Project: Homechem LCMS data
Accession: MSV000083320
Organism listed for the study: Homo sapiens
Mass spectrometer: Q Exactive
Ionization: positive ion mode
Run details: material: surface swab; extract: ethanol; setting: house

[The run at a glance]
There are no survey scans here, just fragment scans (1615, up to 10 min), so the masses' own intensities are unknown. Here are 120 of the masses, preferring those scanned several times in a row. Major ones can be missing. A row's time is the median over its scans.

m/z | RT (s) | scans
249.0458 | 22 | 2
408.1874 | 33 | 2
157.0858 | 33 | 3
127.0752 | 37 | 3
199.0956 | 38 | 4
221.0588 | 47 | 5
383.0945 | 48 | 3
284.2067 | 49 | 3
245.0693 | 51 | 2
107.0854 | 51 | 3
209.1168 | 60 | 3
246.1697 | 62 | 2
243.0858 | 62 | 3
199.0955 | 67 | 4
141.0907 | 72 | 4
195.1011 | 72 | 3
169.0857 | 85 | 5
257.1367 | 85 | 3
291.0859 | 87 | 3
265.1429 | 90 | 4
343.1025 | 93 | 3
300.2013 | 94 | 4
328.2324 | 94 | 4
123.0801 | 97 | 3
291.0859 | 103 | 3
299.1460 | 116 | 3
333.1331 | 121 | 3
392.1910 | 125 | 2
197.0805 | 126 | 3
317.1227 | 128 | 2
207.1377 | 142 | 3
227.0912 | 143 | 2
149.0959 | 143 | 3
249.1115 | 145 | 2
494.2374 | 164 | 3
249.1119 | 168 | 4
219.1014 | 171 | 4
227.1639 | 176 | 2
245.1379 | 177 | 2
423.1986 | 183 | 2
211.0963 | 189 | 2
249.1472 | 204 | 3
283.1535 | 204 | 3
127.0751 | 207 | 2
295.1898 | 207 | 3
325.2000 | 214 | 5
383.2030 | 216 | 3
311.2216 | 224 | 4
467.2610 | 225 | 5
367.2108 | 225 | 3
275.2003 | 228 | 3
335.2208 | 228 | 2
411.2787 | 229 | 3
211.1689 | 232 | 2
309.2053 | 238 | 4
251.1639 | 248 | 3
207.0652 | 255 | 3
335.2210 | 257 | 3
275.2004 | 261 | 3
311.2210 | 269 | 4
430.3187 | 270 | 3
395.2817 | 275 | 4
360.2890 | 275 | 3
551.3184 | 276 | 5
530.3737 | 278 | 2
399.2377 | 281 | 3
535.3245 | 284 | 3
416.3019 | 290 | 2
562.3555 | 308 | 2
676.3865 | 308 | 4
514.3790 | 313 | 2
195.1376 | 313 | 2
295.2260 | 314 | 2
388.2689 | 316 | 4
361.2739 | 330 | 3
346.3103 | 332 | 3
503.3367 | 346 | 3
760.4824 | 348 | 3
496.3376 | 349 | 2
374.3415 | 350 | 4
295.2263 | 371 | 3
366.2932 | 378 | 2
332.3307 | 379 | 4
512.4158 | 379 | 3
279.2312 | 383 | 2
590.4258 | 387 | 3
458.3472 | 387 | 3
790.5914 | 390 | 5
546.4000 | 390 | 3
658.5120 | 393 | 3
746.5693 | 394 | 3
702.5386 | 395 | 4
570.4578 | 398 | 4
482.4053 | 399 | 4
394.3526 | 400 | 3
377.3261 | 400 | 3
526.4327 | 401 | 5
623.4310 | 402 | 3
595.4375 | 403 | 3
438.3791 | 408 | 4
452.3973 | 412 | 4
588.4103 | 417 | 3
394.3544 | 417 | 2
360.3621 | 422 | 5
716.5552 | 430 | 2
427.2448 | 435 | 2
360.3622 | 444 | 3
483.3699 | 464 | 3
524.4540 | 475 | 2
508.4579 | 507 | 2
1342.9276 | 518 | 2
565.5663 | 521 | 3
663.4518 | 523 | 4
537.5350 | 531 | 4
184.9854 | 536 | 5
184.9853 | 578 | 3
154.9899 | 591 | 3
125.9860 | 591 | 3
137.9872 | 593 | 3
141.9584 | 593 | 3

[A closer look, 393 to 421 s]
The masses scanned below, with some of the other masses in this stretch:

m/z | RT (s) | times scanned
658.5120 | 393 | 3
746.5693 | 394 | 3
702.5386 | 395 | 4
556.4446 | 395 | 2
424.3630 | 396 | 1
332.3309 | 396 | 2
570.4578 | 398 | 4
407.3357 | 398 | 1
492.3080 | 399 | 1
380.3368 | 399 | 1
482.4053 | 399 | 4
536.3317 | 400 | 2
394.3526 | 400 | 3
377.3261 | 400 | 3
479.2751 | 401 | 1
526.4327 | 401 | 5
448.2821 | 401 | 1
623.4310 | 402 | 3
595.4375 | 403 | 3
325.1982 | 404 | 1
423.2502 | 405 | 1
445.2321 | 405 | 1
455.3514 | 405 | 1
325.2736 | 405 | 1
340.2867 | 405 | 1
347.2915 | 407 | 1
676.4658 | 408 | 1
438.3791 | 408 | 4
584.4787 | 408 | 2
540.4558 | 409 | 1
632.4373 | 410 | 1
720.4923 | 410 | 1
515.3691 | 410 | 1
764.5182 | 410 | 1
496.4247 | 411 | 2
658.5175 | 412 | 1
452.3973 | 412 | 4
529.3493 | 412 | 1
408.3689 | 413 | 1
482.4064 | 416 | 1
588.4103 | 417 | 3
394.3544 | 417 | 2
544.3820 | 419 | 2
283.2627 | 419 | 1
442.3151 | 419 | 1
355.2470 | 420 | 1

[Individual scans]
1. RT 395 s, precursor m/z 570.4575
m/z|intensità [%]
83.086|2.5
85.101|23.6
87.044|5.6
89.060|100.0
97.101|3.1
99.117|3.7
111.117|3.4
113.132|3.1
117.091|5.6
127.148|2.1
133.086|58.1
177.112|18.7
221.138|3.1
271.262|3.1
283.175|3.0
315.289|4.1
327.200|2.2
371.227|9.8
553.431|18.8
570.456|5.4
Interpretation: [M+NH4]+ of C29H60O9; a weak lead is CCCCCCCCCCCCCOCCOCCOCCOCCOCCOCCOCCOCCO or something close to it.
Assigned peaks:
- m/z 570.456 C29H64NO9+ (precursor)
- m/z 553.431 C29H61O9+ (NH3 lost)
- m/z 371.227 C16H35O9+ (C13H29N lost)
- m/z 177.112 C8H17O4+
- m/z 133.086 C6H13O3+
- m/z 117.091 C6H13O2+
- m/z 89.060 C4H9O2+
- m/z 87.044 C4H7O2+
- m/z 85.101 C6H13+
Candidates for C29H60O9 [M+NH4]+, with the chance of each:
- CCCCCCCCCCCCCOCCOCCOCCOCCOCCOCCOCCOCCO: 0.41
- CC(C)CCCCCCCCCCOCCOCCOCCOCCOCCOCCOCCOCCO: 0.10
- none of these: 0.49

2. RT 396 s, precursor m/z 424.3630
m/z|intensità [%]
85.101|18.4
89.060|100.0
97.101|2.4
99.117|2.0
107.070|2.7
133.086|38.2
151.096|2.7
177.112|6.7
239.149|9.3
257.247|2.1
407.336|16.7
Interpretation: Likely Laureth-5, CCCCCCCCCCCCOCCOCCOCCOCCOCCO or a close isomer (C22H46O6, [M+NH4]+).
Assigned peaks:
- m/z 407.336 C22H47O6+ (NH3 lost)
- m/z 239.149 C10H23O6+ (C12H27N lost)
- m/z 85.101 C6H13+

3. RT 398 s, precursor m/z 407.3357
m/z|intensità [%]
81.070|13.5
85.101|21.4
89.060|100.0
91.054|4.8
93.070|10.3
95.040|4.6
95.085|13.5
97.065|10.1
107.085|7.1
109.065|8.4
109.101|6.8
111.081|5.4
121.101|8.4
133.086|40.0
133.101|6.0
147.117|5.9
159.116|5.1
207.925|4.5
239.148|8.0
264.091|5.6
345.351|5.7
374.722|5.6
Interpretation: Elutes with scan 2, and together they fit one molecule, C22H46O6, as [M+NH4]+ there and [M+H]+ here. [M+H]+ of C22H46O6; a weak lead is Laureth-5, CCCCCCCCCCCCOCCOCCOCCOCCOCCO or something close to it. Class: Organooxygen compounds.
Assigned peaks:
- m/z 147.117 C11H15+
- m/z 133.101 C10H13+
- m/z 111.081 C7H11O+
- m/z 109.101 C8H13+
- m/z 109.065 C7H9O+
- m/z 107.085 C8H11+
- m/z 97.065 C6H9O+
- m/z 95.085 C7H11+
- m/z 93.070 C7H9+
- m/z 91.054 C7H7+
- m/z 85.101 C6H13+
- m/z 81.070 C6H9+
Candidates for C22H46O6 [M+H]+, with the chance of each:
- Laureth-5, CCCCCCCCCCCCOCCOCCOCCOCCOCCO: 0.15
- none of these: 0.85

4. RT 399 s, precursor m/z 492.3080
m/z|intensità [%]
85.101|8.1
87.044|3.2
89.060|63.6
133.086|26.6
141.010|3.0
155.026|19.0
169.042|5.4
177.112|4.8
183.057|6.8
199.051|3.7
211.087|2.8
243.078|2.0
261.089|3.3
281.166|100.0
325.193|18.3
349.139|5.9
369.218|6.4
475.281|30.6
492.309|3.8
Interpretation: Likely formula C25H43ClO6 ([M+NH4]+, ion C25H47ClNO6+).
Assigned peaks:
- m/z 492.309 C25H47ClNO6+ (precursor)
- m/z 475.281 C25H44ClO6+ (NH3 lost)
- m/z 183.057 C10H12ClO+
- m/z 169.042 C9H10ClO+
- m/z 155.026 C8H8ClO+
- m/z 85.101 C6H13+
Candidates for C25H43ClO6 [M+NH4]+, with the chance of each:
- CCCCCCCCCc1ccc(OCCOCCOCCOCCOCCO)c(Cl)c1 (in silico): 0.13
- CCCCCCC(C)(C)c1ccc(OCCOCCOCCOCCOCCO)c(Cl)c1 (in silico): 0.05
- none of these: 0.82

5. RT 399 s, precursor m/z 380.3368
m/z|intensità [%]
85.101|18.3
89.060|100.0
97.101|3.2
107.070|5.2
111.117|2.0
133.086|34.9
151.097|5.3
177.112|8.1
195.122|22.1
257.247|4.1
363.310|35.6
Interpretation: Likely 3,6,9,12-Tetraoxatetracosan-1-ol, CCCCCCCCCCCCOCCOCCOCCOCCO or a close isomer (C20H42O5, [M+NH4]+).
Assigned peaks:
- m/z 363.310 C20H43O5+ (NH3 lost)
- m/z 195.122 C8H19O5+ (C12H27N lost)
- m/z 151.097 C6H15O4+
- m/z 107.070 C4H11O3+
- m/z 85.101 C6H13+

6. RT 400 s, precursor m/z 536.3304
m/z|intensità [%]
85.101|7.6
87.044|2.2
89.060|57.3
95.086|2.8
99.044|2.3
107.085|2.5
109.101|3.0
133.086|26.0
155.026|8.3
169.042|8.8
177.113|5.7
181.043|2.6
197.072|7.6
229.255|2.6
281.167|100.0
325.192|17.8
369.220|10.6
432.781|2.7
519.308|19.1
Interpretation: By mass alone: 133.086 C6H13O3+, 89.060 C4H9O2+, 85.101 C6H13+. Commonly read as 133.086 (polyethylene glycol unit), 89.060 (polyethylene glycol unit), though other structures fit.

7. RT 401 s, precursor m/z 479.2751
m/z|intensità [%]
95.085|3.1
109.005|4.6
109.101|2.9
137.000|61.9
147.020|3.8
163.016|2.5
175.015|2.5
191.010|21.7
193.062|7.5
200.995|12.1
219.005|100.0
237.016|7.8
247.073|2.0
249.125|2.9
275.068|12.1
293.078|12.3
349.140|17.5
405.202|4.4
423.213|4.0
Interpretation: Candidate ion formulas, none certain: C23H44O8P+ 0.27.

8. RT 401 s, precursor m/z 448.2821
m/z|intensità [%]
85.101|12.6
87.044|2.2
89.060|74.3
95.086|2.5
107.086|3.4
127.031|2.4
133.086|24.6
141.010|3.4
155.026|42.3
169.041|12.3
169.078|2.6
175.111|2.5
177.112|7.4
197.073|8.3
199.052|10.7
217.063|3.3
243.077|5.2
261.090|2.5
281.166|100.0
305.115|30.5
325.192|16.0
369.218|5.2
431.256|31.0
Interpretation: Likely formula C23H39ClO5 ([M+NH4]+, ion C23H43ClNO5+).
Assigned peaks:
- m/z 431.256 C23H40ClO5+ (NH3 lost)
- m/z 369.218 C21H34ClO3+
- m/z 305.115 C14H22ClO5+ (C9H21N lost)
- m/z 243.077 C12H16ClO3+
- m/z 199.052 C10H12ClO2+
- m/z 197.073 C11H14ClO+
- m/z 169.041 C9H10ClO+
- m/z 155.026 C8H8ClO+
- m/z 85.101 C6H13+

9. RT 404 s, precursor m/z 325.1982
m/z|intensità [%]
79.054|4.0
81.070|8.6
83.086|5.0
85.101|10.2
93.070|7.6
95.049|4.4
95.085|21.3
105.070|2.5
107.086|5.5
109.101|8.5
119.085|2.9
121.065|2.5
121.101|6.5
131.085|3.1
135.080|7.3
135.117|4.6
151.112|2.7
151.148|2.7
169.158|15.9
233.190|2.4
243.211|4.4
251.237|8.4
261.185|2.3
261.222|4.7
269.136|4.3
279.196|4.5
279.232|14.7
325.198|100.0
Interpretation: Likely formula C16H30O5 ([M+Na]+, ion C16H30NaO5+). This ion alone may not settle the call.
Assigned peaks:
- m/z 325.198 C16H30NaO5+ (precursor)
- m/z 269.136 C12H22NaO5+ (C4H8 lost)
- m/z 233.190 C16H25O+
- m/z 169.158 C11H21O+ (C5H9NaO4 lost)
- m/z 151.148 C11H19+ (C5H11NaO5 lost)
- m/z 151.112 C10H15O+
- m/z 135.117 C10H15+
- m/z 131.085 C10H11+
- m/z 121.065 C8H9O+
- m/z 119.085 C9H11+
- m/z 109.101 C8H13+
- m/z 107.086 C8H11+
- m/z 105.070 C8H9+
- m/z 95.085 C7H11+
- m/z 95.049 C6H7O+
- m/z 93.070 C7H9+
- m/z 85.101 C6H13+
- m/z 83.086 C6H11+
- m/z 81.070 C6H9+
- m/z 79.054 C6H7+

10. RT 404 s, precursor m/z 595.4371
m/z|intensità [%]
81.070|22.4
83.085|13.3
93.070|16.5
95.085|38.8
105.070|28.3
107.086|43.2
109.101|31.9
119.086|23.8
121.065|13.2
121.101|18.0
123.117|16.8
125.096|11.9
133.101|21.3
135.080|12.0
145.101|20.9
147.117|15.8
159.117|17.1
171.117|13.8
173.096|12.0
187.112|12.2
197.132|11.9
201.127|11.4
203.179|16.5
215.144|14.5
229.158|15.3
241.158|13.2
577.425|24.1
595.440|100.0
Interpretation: Candidate ion formulas, none certain: C38H59O5+ 0.67. Assuming C38H59O5+: fragments: 577.425 C38H57O4+, 241.158 C17H21O+, 229.158 C16H21O+, 203.179 C15H23+, 201.127 C14H17O+, 197.132 C15H17+, 187.112 C13H15O+, 173.096 C12H13O+, 171.117 C13H15+, 159.117 C12H15+, 147.117 C11H15+, 145.101 C11H13+, 133.101 C10H13+, 123.117 C9H15+, 121.065 C8H9O+, 119.086 C9H11+, 109.101 C8H13+, 107.086 C8H11+, 105.070 C8H9+, 95.085 C7H11+, 93.070 C7H9+, 83.085 C6H11+, 81.070 C6H9+.

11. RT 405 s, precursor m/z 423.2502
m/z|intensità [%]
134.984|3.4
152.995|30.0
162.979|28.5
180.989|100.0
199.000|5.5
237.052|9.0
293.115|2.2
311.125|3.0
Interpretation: Tentatively dibutyl 2-dibutoxyphosphorylbutanedioate, CCCCOC(=O)CC(C(=O)OCCCC)P(=O)(OCCCC)OCCCC (C20H39O7P, [M+H]+).
Assigned peaks:
- m/z 237.052 C8H14O6P+ (C12H26O lost)
- m/z 199.000 C4H8O7P+
- m/z 180.989 C4H6O6P+
- m/z 162.979 C4H4O5P+
- m/z 152.995 C3H6O5P+
Candidates for C20H39O7P [M+H]+, with the chance of each:
- dibutyl 2-dibutoxyphosphorylbutanedioate, CCCCOC(=O)CC(C(=O)OCCCC)P(=O)(OCCCC)OCCCC: 0.63
- none of these: 0.37

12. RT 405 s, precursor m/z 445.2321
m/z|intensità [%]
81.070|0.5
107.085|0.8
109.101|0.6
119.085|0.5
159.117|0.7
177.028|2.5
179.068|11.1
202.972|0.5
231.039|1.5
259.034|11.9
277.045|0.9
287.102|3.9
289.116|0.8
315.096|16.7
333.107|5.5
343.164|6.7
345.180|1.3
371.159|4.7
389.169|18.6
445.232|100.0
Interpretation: Appears at about the same time as scan 11, and together they fit one molecule, C20H39O7P, as [M+H]+ there and [M+Na]+ here. Tentatively dibutyl 2-dibutoxyphosphorylbutanedioate, CCCCOC(=O)CC(C(=O)OCCCC)P(=O)(OCCCC)OCCCC (C20H39O7P, [M+Na]+).
Assigned peaks:
- m/z 445.232 C20H39NaO7P+ (precursor)
- m/z 389.169 C16H31NaO7P+ (C4H8 lost)
- m/z 371.159 C16H29NaO6P+ (C4H10O lost)
- m/z 345.180 C15H31NaO5P+ (C5H8O2 lost)
- m/z 343.164 C15H29NaO5P+ (C5H10O2 lost)
- m/z 333.107 C12H23NaO7P+ (C8H16 lost)
- m/z 315.096 C12H21NaO6P+ (C8H18O lost)
- m/z 289.116 C11H23NaO5P+ (C9H16O2 lost)
- m/z 287.102 C11H21NaO5P+ (C9H18O2 lost)
- m/z 277.045 C8H15NaO7P+ (C12H24 lost)
- m/z 259.034 C8H13NaO6P+ (C12H26O lost)
- m/z 231.039 C7H13NaO5P+
- m/z 179.068 C8H12NaO3+
- m/z 177.028 C4H11NaO4P+
- m/z 107.085 C8H11+
Candidates for C20H39O7P [M+Na]+, with the chance of each:
- dibutyl 2-dibutoxyphosphorylbutanedioate, CCCCOC(=O)CC(C(=O)OCCCC)P(=O)(OCCCC)OCCCC: 0.54
- CC(C)COC(=O)CC(C(=O)OCC(C)C)P(=O)(OCC(C)C)OCC(C)C (in silico): 0.06
- none of these: 0.40

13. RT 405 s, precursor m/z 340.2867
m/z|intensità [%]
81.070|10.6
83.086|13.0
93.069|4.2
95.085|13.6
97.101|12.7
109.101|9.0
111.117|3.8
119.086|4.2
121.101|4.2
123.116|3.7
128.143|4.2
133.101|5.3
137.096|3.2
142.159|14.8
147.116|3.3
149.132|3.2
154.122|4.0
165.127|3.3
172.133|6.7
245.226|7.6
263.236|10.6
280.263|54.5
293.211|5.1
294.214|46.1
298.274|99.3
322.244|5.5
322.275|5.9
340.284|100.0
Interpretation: Tentative composition C20H38NO3+.
Assigned peaks:
- m/z 340.284 C20H38NO3+ (precursor)
- m/z 298.274 C18H36NO2+ (C2H2O lost)
- m/z 280.263 C18H34NO+ (C2H4O2 lost)
- m/z 263.236 C18H31O+ (C2H7NO2 lost)
- m/z 245.226 C18H29+
- m/z 172.133 C9H18NO2+ (C11H20O lost)
- m/z 154.122 C9H16NO+ (C11H22O2 lost)
- m/z 142.159 C9H20N+ (C11H18O3 lost)
- m/z 133.101 C10H13+
- m/z 128.143 C8H18N+
- m/z 119.086 C9H11+
- m/z 109.101 C8H13+
- m/z 97.101 C7H13+
- m/z 95.085 C7H11+
- m/z 93.069 C7H9+
- m/z 83.086 C6H11+
- m/z 81.070 C6H9+

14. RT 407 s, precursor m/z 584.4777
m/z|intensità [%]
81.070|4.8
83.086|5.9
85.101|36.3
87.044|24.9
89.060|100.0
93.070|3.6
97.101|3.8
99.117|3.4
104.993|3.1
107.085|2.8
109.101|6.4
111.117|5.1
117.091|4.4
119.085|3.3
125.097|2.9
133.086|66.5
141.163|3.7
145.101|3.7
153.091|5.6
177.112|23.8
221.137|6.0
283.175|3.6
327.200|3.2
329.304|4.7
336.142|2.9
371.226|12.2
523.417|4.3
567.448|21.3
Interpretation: By mass alone: 133.086 C6H13O3+, 111.117 C8H15+, 109.101 C8H13+, 89.060 C4H9O2+, 87.044 C4H7O2+, 85.101 C6H13+, 83.086 C6H11+. Commonly read as 133.086 (polyethylene glycol unit), 89.060 (polyethylene glycol unit), though other structures fit.

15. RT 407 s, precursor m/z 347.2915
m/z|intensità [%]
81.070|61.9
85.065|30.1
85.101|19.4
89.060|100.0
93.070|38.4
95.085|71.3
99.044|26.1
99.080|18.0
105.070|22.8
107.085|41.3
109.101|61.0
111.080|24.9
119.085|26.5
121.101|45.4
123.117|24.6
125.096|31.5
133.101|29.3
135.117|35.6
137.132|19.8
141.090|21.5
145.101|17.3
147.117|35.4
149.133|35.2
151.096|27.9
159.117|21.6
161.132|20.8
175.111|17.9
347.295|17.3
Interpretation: Tentative composition C23H39O2+.
Assigned peaks:
- m/z 347.295 C23H39O2+ (precursor)
- m/z 175.111 C12H15O+ (C11H24O lost)
- m/z 161.132 C12H17+ (C11H22O2 lost)
- m/z 159.117 C12H15+ (C11H24O2 lost)
- m/z 149.133 C11H17+ (C12H22O2 lost)
- m/z 147.117 C11H15+
- m/z 145.101 C11H13+
- m/z 141.090 C8H13O2+
- m/z 137.132 C10H17+
- m/z 135.117 C10H15+
- m/z 133.101 C10H13+
- m/z 123.117 C9H15+
- m/z 119.085 C9H11+
- m/z 111.080 C7H11O+
- m/z 109.101 C8H13+
- m/z 107.085 C8H11+
- m/z 105.070 C8H9+
- m/z 99.080 C6H11O+
- m/z 99.044 C5H7O2+
- m/z 95.085 C7H11+
- m/z 93.070 C7H9+
- m/z 85.101 C6H13+
- m/z 85.065 C5H9O+
- m/z 81.070 C6H9+

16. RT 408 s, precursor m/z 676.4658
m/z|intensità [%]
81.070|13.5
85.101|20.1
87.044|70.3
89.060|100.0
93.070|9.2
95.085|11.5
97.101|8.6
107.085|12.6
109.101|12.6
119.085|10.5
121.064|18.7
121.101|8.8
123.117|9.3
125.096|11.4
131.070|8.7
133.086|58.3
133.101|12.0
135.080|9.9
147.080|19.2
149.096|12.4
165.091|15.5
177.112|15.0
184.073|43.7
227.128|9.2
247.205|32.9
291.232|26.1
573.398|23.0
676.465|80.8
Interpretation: By mass alone: 149.096 C10H13O+, 133.101 C10H13+, 133.086 C6H13O3+, 131.070 C6H11O3+, 123.117 C9H15+, 121.064 C8H9O+, 119.085 C9H11+, 109.101 C8H13+, 107.085 C8H11+, 97.101 C7H13+, 95.085 C7H11+, 93.070 C7H9+, 89.060 C4H9O2+, 87.044 C4H7O2+, 85.101 C6H13+, 81.070 C6H9+. Commonly read as 133.086 (polyethylene glycol unit), 89.060 (polyethylene glycol unit), though other structures fit.

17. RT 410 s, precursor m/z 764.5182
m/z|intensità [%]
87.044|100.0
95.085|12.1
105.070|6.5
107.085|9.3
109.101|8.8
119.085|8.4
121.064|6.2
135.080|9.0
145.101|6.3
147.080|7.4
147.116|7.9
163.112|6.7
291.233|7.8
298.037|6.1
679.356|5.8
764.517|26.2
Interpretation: By mass alone: 163.112 C11H15O+, 147.116 C11H15+, 145.101 C11H13+, 119.085 C9H11+, 109.101 C8H13+, 107.085 C8H11+, 105.070 C8H9+, 95.085 C7H11+, 87.044 C4H7O2+.

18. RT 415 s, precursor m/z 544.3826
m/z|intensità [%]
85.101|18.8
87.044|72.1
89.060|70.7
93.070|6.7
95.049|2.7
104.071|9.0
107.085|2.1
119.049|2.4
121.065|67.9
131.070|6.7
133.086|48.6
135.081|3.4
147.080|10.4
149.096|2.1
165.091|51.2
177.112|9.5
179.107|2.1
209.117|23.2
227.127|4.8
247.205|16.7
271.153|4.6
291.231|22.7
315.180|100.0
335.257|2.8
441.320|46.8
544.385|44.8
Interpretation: Tentatively CCCCCCCCCc1ccc(OCCOCCOCCOCCOCCOCCOC(C)=O)cc1 (C29H50O8, [M+NH4]+).
Assigned peaks:
- m/z 544.385 C29H54NO8+ (precursor)
- m/z 441.320 C25H45O6+ (C4H9NO2 lost)
- m/z 315.180 C16H27O6+
- m/z 291.231 C19H31O2+
- m/z 247.205 C17H27O+
- m/z 227.127 C12H19O4+
- m/z 209.117 C12H17O3+
- m/z 165.091 C10H13O2+
- m/z 147.080 C10H11O+
- m/z 131.070 C6H11O3+
- m/z 121.065 C8H9O+
- m/z 93.070 C7H9+
- m/z 87.044 C4H7O2+
- m/z 85.101 C6H13+
Candidates for C29H50O8 [M+NH4]+, with the chance of each:
- CCCCCCCCCc1ccc(OCCOCCOCCOCCOCCOCCOC(C)=O)cc1: 0.50
- CCCCCCCCCc1ccc(OCCOCCOCCOCCOCCOCCCC(=O)O)cc1: 0.06
- CCCCCCCCCc1ccc(OCCOCCOCCOCCOCCOCCOCC=O)cc1: 0.04
- CCCCCCCCCc1ccc(OCCOCCOCCOCCOCCOCCC(=O)OC)cc1: 0.03
- none of these: 0.37

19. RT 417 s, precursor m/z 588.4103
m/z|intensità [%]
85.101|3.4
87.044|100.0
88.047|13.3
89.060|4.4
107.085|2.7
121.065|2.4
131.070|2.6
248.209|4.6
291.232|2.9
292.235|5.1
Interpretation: Tentatively CCCCCCCCCc1ccc(OCCOCCOCCOCCOCCOCCOCCOC(C)=O)cc1 (C31H54O9, [M+NH4]+).
Assigned peaks:
- m/z 87.044 C4H7O2+
Candidates for C31H54O9 [M+NH4]+, with the chance of each:
- CCCCCCCCCc1ccc(OCCOCCOCCOCCOCCOCCOCCOC(C)=O)cc1: 0.60
- CCCCCCCCCc1ccc(OCCOCCOCCOCCOCCOCCOCCOCC=O)cc1: 0.04
- CCCCCCCCCc1ccc(OCCOCCOCCOCCOCCOCCOCCCC(=O)O)cc1: 0.04
- none of these: 0.32

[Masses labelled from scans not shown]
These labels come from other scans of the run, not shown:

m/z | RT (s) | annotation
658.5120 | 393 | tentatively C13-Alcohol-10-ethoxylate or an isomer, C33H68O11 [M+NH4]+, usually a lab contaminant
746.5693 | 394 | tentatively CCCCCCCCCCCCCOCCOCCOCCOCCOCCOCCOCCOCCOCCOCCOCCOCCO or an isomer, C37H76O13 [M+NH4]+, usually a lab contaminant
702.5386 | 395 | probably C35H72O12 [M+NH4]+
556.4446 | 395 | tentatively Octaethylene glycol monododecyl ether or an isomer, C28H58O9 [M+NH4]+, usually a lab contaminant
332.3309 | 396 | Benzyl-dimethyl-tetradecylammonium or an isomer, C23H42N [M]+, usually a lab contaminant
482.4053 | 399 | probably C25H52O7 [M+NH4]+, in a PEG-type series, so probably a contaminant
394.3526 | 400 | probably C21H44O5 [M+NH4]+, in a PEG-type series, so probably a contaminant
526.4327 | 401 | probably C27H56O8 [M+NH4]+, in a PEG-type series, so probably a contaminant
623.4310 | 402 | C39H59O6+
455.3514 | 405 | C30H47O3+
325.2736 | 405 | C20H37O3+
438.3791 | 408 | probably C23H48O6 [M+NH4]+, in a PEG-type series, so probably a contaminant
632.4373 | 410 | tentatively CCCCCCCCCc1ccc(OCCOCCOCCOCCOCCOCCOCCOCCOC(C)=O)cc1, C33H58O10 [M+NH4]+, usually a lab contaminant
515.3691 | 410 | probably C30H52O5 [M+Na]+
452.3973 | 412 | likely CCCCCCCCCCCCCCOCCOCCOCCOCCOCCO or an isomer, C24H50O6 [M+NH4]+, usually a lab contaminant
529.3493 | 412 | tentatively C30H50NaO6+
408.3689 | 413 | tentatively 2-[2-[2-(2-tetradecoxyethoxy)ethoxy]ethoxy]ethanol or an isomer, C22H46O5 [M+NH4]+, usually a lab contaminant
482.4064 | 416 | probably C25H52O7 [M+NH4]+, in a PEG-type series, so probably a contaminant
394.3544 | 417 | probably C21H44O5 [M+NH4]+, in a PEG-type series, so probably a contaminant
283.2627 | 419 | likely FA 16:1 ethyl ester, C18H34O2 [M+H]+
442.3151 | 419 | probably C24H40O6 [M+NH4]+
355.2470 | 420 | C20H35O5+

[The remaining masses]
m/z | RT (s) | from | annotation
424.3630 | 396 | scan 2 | likely Laureth-5 or an isomer, C22H46O6 [M+NH4]+, usually a lab contaminant
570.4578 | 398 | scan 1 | tentatively CCCCCCCCCCCCCOCCOCCOCCOCCOCCOCCOCCOCCO or an isomer, C29H60O9 [M+NH4]+, usually a lab contaminant
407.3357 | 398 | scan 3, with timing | probably [M+H]+ of the molecule that gives 424.3630 (likely Laureth-5 or an isomer), usually a lab contaminant
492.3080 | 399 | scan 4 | probably C25H43ClO6 [M+NH4]+
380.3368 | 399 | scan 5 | likely 3,6,9,12-Tetraoxatetracosan-1-ol or an isomer, C20H42O5 [M+NH4]+, usually a lab contaminant
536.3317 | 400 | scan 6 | unknown
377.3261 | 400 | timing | probably [M+H]+ of the molecule that gives 394.3526 (C21H44O5), in a PEG-type series, so probably a contaminant
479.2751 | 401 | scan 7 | unknown
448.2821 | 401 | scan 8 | probably C23H39ClO5 [M+NH4]+
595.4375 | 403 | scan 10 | unknown
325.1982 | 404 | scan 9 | probably C16H30O5 [M+Na]+
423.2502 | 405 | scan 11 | tentatively dibutyl 2-dibutoxyphosphorylbutanedioate, C20H39O7P [M+H]+, usually a lab contaminant
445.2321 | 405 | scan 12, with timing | probably [M+Na]+ of the molecule that gives 423.2502 (tentatively dibutyl 2-dibutoxyphosphorylbutanedioate), usually a lab contaminant
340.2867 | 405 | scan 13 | tentatively C20H38NO3+
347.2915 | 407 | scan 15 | tentatively C23H39O2+
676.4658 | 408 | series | probably an ethoxylated polymer, one of a series with steps of C2H4O
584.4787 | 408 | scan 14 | unknown
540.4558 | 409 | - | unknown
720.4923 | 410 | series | probably an ethoxylated polymer, one of a series with steps of C2H4O
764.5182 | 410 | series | probably an ethoxylated polymer, one of a series with steps of C2H4O
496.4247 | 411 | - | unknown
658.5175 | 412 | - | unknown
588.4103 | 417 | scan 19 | tentatively CCCCCCCCCc1ccc(OCCOCCOCCOCCOCCOCCOCCOC(C)=O)cc1, C31H54O9 [M+NH4]+, usually a lab contaminant
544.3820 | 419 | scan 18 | tentatively CCCCCCCCCc1ccc(OCCOCCOCCOCCOCCOCCOC(C)=O)cc1, C29H50O8 [M+NH4]+, usually a lab contaminant

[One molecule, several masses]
- At 396 s, 2 masses probably come from one molecule, likely Laureth-5 or an isomer (C22H46O6), usually a lab contaminant: 424.3630 [M+NH4]+ and 407.3357 [M+H]+.
- At 400 s, 2 masses probably come from one molecule, C21H44O5, in a PEG-type series, so probably a contaminant: 394.3526 [M+NH4]+ and 377.3261 [M+H]+.
- At 405 s, 2 masses probably come from one molecule, tentatively dibutyl 2-dibutoxyphosphorylbutanedioate (C20H39O7P), usually a lab contaminant: 423.2502 [M+H]+ and 445.2321 [M+Na]+.